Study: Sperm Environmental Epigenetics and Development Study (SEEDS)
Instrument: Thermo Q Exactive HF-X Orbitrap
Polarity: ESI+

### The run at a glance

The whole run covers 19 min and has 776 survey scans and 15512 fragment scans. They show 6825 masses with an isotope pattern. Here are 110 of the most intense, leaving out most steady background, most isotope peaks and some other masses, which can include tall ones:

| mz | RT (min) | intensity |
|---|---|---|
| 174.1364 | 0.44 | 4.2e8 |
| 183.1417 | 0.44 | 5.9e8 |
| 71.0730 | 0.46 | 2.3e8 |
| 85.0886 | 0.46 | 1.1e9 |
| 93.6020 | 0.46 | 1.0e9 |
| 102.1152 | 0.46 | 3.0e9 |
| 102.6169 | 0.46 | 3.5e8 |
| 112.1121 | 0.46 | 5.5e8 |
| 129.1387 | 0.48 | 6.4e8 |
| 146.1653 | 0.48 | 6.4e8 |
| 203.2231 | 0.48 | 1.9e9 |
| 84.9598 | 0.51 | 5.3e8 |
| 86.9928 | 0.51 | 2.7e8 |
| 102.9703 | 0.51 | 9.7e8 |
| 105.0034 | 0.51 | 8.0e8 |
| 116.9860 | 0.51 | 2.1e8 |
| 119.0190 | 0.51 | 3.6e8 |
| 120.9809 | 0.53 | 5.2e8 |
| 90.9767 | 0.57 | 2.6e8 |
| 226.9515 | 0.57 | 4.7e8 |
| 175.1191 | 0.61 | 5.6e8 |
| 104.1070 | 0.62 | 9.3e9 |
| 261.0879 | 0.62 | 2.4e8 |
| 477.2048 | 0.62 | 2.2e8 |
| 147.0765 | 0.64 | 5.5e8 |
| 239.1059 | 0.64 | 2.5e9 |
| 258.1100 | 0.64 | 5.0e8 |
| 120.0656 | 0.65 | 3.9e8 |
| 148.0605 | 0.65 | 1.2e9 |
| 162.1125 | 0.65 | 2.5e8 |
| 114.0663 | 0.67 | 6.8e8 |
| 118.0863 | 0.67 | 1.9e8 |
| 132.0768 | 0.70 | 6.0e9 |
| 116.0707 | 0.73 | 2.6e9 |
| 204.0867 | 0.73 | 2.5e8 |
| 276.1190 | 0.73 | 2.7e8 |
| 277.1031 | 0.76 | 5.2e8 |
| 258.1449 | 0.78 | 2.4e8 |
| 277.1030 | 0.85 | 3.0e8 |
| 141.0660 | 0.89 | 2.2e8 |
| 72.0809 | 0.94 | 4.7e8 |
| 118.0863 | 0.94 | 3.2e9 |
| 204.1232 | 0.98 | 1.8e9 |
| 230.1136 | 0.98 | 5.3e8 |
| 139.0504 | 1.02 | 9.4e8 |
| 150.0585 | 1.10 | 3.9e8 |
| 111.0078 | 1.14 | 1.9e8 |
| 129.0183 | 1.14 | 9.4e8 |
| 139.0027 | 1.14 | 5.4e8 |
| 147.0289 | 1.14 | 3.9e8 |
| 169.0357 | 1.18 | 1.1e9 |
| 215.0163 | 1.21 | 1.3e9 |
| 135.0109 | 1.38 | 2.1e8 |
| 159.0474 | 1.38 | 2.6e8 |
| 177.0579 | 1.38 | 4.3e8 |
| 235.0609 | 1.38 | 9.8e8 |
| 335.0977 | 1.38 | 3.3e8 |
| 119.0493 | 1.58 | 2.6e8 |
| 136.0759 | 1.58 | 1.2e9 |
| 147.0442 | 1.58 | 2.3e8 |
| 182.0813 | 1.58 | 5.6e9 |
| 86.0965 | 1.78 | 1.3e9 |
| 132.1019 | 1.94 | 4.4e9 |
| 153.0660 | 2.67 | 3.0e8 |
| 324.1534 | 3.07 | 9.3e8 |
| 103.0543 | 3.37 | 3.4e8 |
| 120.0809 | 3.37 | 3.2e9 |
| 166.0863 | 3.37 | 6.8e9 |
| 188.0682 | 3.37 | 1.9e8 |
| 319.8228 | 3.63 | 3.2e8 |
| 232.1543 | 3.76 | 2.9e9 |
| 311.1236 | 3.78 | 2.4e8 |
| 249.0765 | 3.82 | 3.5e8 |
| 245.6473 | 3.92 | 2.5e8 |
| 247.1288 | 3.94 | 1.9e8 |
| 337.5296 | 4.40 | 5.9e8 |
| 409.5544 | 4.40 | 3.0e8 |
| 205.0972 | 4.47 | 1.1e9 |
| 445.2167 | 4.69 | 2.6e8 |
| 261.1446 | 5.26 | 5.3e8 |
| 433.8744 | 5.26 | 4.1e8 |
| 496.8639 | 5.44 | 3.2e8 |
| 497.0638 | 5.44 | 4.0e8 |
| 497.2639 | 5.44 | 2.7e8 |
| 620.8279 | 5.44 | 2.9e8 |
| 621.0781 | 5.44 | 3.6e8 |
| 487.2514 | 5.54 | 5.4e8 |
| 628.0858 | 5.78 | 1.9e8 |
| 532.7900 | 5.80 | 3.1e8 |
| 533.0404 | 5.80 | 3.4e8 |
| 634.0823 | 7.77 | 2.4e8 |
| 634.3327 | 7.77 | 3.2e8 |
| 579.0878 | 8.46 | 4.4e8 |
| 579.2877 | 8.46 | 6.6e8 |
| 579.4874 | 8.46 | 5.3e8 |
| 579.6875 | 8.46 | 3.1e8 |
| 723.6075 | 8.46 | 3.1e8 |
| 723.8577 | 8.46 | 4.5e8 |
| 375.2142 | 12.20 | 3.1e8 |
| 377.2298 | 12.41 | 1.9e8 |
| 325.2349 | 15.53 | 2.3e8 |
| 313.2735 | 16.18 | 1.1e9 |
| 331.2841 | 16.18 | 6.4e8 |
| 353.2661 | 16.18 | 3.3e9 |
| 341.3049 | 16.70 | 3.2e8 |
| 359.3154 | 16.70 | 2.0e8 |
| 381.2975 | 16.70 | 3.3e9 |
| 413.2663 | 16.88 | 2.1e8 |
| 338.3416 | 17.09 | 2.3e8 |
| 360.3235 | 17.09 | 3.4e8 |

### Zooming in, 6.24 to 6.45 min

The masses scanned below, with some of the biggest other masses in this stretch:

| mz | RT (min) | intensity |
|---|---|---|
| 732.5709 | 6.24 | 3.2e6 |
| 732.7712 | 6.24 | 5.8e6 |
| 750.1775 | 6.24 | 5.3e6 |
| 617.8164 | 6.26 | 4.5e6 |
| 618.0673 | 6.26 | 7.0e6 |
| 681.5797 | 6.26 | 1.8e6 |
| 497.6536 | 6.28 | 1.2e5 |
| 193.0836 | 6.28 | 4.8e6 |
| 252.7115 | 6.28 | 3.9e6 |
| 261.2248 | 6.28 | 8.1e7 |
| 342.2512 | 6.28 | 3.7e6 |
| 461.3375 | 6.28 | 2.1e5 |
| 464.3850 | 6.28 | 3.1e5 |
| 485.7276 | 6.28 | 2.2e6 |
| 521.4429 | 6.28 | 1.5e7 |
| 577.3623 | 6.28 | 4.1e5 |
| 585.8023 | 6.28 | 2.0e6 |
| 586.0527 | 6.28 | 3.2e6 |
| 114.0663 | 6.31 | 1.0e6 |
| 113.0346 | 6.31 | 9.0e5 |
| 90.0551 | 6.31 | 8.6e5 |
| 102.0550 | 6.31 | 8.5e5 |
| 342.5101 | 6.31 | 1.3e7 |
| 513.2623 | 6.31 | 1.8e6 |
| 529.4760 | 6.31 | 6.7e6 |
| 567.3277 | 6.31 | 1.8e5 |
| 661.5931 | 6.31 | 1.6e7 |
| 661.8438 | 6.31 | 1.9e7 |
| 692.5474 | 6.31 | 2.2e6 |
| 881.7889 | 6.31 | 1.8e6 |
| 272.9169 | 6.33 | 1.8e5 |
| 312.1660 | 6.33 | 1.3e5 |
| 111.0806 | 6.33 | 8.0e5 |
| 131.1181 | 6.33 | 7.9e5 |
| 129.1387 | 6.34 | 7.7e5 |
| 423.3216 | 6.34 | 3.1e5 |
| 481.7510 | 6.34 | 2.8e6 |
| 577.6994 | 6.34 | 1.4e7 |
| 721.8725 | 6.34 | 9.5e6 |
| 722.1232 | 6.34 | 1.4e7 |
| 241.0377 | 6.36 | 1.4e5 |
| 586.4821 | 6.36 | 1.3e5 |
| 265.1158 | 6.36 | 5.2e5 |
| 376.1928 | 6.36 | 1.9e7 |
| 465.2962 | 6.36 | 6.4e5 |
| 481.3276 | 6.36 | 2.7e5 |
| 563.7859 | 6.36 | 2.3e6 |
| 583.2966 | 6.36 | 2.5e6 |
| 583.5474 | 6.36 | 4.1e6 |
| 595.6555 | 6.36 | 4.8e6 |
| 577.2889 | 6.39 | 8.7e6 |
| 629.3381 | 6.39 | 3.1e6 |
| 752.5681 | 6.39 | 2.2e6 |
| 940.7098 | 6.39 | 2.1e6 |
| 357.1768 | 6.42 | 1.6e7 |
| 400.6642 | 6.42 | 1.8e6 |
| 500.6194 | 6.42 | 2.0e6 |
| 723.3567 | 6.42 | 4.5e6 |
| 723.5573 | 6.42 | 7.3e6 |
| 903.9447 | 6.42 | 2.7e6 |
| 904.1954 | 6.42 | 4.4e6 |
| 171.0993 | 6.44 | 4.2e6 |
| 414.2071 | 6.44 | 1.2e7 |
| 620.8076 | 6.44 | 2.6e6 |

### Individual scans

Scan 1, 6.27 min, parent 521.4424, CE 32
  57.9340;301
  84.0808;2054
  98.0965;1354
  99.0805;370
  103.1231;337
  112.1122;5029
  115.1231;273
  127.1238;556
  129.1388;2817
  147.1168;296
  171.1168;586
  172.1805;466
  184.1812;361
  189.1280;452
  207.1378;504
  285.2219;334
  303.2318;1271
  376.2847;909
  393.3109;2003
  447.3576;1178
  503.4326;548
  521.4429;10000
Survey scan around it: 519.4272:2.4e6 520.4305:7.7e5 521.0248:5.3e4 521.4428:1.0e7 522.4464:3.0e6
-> Formula C30H56N4O3 ([M+H]+), rings plus double bonds: 5. No structure assigned.
Peak assignments:
- m/z 84.0808 C5H10N+
- m/z 98.0965 C6H12N+
- m/z 99.0805 C6H11O+
- m/z 103.1231 C5H15N2+
- m/z 112.1122 C7H14N+
- m/z 115.1231 C6H15N2+
- m/z 127.1238 C7H15N2+
- m/z 129.1388 C7H17N2+
- m/z 147.1168 C11H15+
- m/z 171.1168 C13H15+
- m/z 172.1805 C9H22N3+
- m/z 184.1812 C10H22N3+
- m/z 189.1280 C13H17O+
- m/z 207.1378 C13H19O2+
- m/z 285.2219 C20H29O+
- m/z 303.2318 C20H31O2+
- m/z 376.2847 C23H38NO3+
- m/z 393.3109 C23H41N2O3+
- m/z 447.3576 C27H47N2O3+
- m/z 503.4326 C30H55N4O2+
- m/z 521.4429 C30H57N4O3+ precursor

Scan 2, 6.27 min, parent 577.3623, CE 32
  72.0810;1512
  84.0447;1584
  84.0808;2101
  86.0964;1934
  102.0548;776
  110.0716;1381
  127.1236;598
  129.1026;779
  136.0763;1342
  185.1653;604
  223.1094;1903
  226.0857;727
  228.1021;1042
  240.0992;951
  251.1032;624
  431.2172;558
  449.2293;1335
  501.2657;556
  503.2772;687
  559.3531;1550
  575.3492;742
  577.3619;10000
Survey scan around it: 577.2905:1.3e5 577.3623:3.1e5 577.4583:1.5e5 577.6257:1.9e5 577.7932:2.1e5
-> Losses from the precursor: H2O to 559.3531. By mass alone: 136.0763 C8H10NO+, 129.1026 C6H13N2O+, 127.1236 C7H15N2+, 110.0716 C5H8N3+, 102.0548 C4H8NO2+, 86.0964 C5H12N+, 84.0808 C5H10N+, 84.0447 C4H6NO+, 72.0810 C4H10N+. No formula scored well. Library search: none. The spectrum may be mixed.

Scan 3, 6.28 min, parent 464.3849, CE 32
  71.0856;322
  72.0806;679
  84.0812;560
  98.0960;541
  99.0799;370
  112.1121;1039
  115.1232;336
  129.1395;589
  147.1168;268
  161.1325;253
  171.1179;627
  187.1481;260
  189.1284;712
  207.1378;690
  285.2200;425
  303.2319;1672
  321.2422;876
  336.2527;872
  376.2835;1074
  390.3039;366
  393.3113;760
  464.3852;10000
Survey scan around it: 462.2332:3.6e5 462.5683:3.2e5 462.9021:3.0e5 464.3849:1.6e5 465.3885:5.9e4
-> By mass alone: 161.1325 C12H17+, 147.1168 C11H15+, 115.1232 C6H15N2+, 112.1121 C7H14N+, 98.0960 C6H12N+, 84.0812 C5H10N+, 72.0806 C4H10N+, 71.0856 C5H11+. No formula scored well. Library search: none.

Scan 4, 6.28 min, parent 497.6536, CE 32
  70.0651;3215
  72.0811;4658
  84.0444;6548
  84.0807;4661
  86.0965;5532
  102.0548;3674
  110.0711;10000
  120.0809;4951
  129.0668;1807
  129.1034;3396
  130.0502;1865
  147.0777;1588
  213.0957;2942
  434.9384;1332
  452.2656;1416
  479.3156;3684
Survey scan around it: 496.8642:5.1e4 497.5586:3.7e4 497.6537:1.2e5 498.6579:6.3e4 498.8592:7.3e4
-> By mass alone: 130.0502 C5H8NO3+, 120.0809 C8H10N+, 110.0711 C5H8N3+, 102.0548 C4H8NO2+, 86.0965 C5H12N+, 84.0807 C5H10N+, 84.0444 C4H6NO+, 72.0811 C4H10N+, 70.0651 C4H8N+. No formula scored well. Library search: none.

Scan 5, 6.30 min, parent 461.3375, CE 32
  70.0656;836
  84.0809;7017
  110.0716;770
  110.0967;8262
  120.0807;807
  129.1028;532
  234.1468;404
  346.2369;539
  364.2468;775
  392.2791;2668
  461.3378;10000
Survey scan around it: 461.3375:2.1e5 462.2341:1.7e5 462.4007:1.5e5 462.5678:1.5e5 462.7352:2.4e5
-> Tentative composition C27H45N2O4+.
Peak assignments:
- m/z 70.0656 C4H8N+
- m/z 84.0809 C5H10N+
- m/z 110.0967 C7H12N+
- m/z 120.0807 C8H10N+
- m/z 129.1028 C6H13N2O+
- m/z 346.2369 C21H32NO3+
- m/z 392.2791 C23H38NO4+
- m/z 461.3378 C27H45N2O4+ precursor

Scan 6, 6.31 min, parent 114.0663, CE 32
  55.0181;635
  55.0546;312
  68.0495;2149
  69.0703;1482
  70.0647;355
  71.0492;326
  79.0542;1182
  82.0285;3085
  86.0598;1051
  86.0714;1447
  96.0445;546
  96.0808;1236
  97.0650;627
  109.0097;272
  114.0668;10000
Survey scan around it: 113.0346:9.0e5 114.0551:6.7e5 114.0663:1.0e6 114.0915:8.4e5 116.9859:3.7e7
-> Ion formula C4H8N3O+; adduct and structure open. The spectrum may be mixed.

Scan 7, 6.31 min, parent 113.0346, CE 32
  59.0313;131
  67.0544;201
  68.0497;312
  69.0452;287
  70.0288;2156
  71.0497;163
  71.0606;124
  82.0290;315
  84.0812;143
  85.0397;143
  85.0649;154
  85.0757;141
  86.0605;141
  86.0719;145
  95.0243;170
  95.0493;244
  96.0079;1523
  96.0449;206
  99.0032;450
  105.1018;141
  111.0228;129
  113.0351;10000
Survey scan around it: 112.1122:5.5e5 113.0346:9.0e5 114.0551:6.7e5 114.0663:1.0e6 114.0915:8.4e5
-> Tentatively Uracil, O=c1cc[nH]c(=O)[nH]1 (C4H4N2O2, [M+H]+). The spectrum may be mixed.
Peak assignments:
- m/z 69.0452 C3H5N2+
- m/z 70.0288 C3H4NO+
- m/z 85.0397 C3H5N2O+
- m/z 95.0243 C4H3N2O+
- m/z 96.0079 C4H2NO2+
- m/z 113.0351 C4H5N2O2+ precursor
Structure candidates for C4H4N2O2 [M+H]+, most likely first:
- 0.64 Uracil, O=c1cc[nH]c(=O)[nH]1
- 0.36 none of these

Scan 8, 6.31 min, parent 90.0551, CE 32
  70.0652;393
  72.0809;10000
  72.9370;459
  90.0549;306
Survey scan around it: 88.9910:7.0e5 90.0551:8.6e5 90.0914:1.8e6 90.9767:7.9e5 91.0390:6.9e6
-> Tentative composition C3H8NO2+. Much of the strong signal is not assigned to this ion. The spectrum may be mixed.

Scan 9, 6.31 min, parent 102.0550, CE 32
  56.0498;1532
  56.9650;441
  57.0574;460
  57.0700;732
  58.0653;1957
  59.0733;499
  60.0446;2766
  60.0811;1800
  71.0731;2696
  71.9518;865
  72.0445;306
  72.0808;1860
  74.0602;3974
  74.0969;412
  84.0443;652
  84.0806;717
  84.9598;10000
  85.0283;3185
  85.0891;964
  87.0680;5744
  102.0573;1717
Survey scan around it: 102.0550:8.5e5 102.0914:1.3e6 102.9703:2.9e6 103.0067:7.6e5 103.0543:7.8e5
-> Likely formula C4H7NO2 ([M+H]+, ion C4H8NO2+). The spectrum may be mixed.

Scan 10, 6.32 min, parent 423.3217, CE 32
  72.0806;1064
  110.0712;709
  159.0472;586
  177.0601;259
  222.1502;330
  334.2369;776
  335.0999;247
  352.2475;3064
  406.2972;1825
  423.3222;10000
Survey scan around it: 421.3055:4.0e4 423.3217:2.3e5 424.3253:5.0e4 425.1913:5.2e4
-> Likely formula C24H42N2O4 ([M+H]+, ion C24H43N2O4+).

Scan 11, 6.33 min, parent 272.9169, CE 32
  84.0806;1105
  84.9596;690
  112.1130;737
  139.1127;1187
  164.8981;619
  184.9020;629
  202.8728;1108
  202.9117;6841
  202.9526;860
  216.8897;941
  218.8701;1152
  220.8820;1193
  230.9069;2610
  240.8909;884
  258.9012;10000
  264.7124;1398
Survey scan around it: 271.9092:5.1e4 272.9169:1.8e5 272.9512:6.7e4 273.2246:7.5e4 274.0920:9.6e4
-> Likely inorganic or metal-containing ion.

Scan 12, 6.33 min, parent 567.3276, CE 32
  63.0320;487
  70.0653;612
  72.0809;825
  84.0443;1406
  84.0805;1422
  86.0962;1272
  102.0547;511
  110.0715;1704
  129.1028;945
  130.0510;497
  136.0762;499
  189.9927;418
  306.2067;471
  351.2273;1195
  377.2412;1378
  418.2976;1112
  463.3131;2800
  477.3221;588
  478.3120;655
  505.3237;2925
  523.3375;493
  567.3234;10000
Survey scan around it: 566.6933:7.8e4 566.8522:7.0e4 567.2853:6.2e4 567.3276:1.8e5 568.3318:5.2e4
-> By mass alone: 136.0762 C8H10NO+, 129.1028 C6H13N2O+, 110.0715 C5H8N3+, 102.0547 C4H8NO2+, 86.0962 C5H12N+, 84.0805 C5H10N+, 84.0443 C4H6NO+, 72.0809 C4H10N+, 70.0653 C4H8N+. No formula scored well. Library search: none. The spectrum may be mixed.

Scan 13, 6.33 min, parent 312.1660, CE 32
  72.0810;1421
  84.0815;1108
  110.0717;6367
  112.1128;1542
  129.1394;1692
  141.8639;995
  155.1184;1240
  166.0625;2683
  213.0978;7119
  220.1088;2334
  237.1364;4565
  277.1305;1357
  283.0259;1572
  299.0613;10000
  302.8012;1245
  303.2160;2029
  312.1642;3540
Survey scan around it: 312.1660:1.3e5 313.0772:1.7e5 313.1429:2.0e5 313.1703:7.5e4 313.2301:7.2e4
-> By mass alone: 155.1184 C8H15N2O+, 110.0717 C5H8N3+, 72.0810 C4H10N+. No formula scored well. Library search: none.

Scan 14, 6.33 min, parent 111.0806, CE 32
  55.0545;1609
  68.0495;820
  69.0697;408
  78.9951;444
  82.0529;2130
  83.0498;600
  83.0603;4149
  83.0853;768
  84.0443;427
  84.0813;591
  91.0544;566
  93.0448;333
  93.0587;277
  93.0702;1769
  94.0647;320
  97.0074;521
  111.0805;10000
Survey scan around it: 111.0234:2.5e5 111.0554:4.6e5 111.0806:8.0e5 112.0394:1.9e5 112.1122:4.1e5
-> Losses from the precursor: H2O to 93.0702. By mass alone: 93.0702 C7H9+, 83.0853 C6H11+, 83.0603 C4H7N2+, 69.0697 C5H9+, 68.0495 C4H6N+, 55.0545 C4H7+. No formula scored well. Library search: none. The spectrum may be mixed.

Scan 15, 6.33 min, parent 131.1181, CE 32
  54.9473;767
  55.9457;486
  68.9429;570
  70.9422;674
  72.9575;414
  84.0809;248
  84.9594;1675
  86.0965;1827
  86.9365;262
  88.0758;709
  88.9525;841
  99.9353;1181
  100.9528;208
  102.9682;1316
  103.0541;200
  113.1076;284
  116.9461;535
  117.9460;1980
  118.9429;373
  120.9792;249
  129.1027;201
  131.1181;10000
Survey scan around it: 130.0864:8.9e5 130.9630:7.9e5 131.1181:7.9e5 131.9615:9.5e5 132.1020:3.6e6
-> Likely inorganic or metal-containing ion. The spectrum may be mixed.

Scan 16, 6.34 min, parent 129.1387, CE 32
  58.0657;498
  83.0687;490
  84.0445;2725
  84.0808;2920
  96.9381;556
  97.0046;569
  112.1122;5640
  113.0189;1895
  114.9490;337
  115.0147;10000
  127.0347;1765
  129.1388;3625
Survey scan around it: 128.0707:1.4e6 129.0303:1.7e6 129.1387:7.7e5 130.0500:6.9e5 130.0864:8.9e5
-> Ion formula C7H17N2+; adduct and structure open. Possibly formed in the source. Much of the strong signal is not assigned to this ion. The spectrum may be mixed.

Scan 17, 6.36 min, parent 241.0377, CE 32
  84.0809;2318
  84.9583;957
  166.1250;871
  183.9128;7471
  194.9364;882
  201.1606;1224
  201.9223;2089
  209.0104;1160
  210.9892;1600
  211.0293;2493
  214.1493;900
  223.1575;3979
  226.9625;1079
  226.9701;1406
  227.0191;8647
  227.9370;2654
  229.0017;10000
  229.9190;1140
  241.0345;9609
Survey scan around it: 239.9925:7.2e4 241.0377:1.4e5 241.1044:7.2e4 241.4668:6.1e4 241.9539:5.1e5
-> Likely metal adduct ion.

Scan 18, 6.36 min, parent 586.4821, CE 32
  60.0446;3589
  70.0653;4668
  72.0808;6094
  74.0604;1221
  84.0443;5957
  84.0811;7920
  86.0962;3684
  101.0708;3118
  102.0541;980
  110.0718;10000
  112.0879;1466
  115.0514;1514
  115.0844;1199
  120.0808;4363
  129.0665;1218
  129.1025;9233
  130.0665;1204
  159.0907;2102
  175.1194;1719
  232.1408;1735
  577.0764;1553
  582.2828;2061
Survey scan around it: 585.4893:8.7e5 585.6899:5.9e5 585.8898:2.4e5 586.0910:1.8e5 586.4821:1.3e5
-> By mass alone: 129.1025 C6H13N2O+, 129.0665 C5H9N2O2+, 120.0808 C8H10N+, 110.0718 C5H8N3+, 101.0708 C4H9N2O+, 86.0962 C5H12N+, 84.0811 C5H10N+, 84.0443 C4H6NO+, 74.0604 C3H8NO+, 72.0808 C4H10N+, 70.0653 C4H8N+, 60.0446 C2H6NO+. No formula scored well. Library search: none. The spectrum may be mixed.

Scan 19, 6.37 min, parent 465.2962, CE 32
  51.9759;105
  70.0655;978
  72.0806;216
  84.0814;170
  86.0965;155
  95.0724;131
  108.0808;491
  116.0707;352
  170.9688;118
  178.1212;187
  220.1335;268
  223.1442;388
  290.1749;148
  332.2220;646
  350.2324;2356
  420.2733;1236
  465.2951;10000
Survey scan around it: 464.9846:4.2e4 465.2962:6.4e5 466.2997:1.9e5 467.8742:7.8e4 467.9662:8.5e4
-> By mass alone: 116.0707 C5H10NO2+, 108.0808 C7H10N+, 86.0965 C5H12N+, 72.0806 C4H10N+, 70.0655 C4H8N+. No formula scored well. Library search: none.

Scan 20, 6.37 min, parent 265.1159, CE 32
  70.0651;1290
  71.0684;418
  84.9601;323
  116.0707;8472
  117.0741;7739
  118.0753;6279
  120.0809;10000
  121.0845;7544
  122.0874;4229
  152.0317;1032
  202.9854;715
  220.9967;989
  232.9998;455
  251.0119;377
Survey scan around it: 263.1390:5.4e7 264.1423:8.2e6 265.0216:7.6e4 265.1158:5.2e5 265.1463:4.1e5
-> Tentative composition C11H18N2NaO4+. The spectrum may be mixed.
Peak assignments:
- m/z 70.0651 C4H8N+
- m/z 116.0707 C5H10NO2+
- m/z 120.0809 C8H10N+
- m/z 152.0317 C5H7NNaO3+

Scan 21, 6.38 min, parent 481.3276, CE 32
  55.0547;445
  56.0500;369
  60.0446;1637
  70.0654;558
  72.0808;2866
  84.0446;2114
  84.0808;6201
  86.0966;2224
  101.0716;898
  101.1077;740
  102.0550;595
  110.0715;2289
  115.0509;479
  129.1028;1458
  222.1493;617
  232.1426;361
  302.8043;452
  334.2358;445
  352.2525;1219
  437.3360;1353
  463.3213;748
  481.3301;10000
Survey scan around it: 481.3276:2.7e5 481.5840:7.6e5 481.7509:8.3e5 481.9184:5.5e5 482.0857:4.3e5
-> Tentative composition C26H45N2O6+. This scan alone may not settle the call. The spectrum may be mixed.
Peak assignments:
- m/z 55.0547 C4H7+
- m/z 56.0500 C3H6N+
- m/z 60.0446 C2H6NO+
- m/z 70.0654 C4H8N+
- m/z 72.0808 C4H10N+
- m/z 84.0446 C4H6NO+
- m/z 84.0808 C5H10N+
- m/z 86.0966 C5H12N+
- m/z 101.0716 C4H9N2O+
- m/z 101.1077 C5H13N2+
- m/z 102.0550 C4H8NO2+
- m/z 115.0509 C4H7N2O2+
- m/z 129.1028 C6H13N2O+
- m/z 222.1493 C13H20NO2+
- m/z 481.3301 C26H45N2O6+ precursor

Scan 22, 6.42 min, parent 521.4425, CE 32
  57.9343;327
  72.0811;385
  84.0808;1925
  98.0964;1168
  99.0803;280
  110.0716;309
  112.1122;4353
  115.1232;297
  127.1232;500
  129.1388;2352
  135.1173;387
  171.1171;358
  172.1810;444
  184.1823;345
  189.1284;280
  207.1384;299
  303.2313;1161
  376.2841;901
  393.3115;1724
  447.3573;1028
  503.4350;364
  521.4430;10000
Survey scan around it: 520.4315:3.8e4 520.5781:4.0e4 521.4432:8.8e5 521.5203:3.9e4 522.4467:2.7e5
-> Formula candidates: C30H57N4O3+, score 0.90. The first would be C30H56N4O3 as [M+H]+. If C30H57N4O3+: peaks explained: 447.3573 C27H47N2O3+, 393.3115 C23H41N2O3+, 376.2841 C23H38NO3+, 303.2313 C20H31O2+, 207.1384 C13H19O2+, 189.1284 C13H17O+, 172.1810 C9H22N3+, 171.1171 C13H15+, 135.1173 C10H15+, 129.1388 C7H17N2+, 127.1232 C7H15N2+, 115.1232 C6H15N2+, 112.1122 C7H14N+, 110.0716 C5H8N3+, 99.0803 C6H11O+, 98.0964 C6H12N+, 84.0808 C5H10N+, 72.0811 C4H10N+. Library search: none. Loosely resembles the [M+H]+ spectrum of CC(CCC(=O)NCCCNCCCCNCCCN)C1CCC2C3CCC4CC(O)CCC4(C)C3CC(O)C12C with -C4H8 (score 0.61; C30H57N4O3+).

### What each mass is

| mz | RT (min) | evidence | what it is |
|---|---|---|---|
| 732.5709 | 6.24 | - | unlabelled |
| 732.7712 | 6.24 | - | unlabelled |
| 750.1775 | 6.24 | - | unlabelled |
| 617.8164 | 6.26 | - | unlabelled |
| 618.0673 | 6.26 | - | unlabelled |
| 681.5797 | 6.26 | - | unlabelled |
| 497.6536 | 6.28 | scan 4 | unlabelled |
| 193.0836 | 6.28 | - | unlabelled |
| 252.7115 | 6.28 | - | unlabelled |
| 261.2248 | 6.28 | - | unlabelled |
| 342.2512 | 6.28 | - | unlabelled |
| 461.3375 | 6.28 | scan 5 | tentatively C27H45N2O4+ |
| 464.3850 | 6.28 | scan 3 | unlabelled |
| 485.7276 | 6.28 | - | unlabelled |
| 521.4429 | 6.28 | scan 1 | probably C30H56N4O3 [M+H]+ |
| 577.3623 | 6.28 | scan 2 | unlabelled |
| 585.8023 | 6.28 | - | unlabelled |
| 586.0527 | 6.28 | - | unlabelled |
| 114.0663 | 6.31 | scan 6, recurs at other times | probably C4H8N3O+ (the spectrum may be mixed) (perhaps background, or a peak's tail) |
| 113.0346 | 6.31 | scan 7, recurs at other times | tentatively Uracil, C4H4N2O2 [M+H]+ (the spectrum may be mixed) (perhaps background, or a peak's tail) |
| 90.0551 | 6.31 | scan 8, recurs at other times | tentatively C3H8NO2+ (the spectrum may be mixed) (perhaps background, or a peak's tail) |
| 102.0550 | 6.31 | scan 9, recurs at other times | probably C4H7NO2 [M+H]+ (the spectrum may be mixed) (perhaps background, or a peak's tail) |
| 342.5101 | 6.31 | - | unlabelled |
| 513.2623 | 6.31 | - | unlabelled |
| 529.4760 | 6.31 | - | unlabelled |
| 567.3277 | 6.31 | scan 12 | unlabelled |
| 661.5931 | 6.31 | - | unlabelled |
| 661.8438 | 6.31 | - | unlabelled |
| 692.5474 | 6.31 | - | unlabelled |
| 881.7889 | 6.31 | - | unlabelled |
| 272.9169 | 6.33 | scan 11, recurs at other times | probably an inorganic or metal-containing ion (perhaps background, or a peak's tail) |
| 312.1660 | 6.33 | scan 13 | unlabelled |
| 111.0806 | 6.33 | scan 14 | unlabelled |
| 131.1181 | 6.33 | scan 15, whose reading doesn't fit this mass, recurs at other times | unlabelled (perhaps background, or a peak's tail) |
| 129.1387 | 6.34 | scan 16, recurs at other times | probably C7H17N2+ (the spectrum may be mixed) (perhaps background, or a peak's tail) |
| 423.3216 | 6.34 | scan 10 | probably C24H42N2O4 [M+H]+ |
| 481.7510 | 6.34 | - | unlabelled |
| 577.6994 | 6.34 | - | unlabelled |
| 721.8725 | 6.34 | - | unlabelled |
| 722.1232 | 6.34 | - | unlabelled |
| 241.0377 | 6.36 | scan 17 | probably a metal adduct ion |
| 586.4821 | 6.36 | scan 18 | unlabelled |
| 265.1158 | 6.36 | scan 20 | tentatively C11H18N2NaO4+ (the spectrum may be mixed) |
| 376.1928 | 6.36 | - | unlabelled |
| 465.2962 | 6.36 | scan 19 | unlabelled |
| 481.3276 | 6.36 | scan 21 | tentatively C26H45N2O6+ (the spectrum may be mixed) |
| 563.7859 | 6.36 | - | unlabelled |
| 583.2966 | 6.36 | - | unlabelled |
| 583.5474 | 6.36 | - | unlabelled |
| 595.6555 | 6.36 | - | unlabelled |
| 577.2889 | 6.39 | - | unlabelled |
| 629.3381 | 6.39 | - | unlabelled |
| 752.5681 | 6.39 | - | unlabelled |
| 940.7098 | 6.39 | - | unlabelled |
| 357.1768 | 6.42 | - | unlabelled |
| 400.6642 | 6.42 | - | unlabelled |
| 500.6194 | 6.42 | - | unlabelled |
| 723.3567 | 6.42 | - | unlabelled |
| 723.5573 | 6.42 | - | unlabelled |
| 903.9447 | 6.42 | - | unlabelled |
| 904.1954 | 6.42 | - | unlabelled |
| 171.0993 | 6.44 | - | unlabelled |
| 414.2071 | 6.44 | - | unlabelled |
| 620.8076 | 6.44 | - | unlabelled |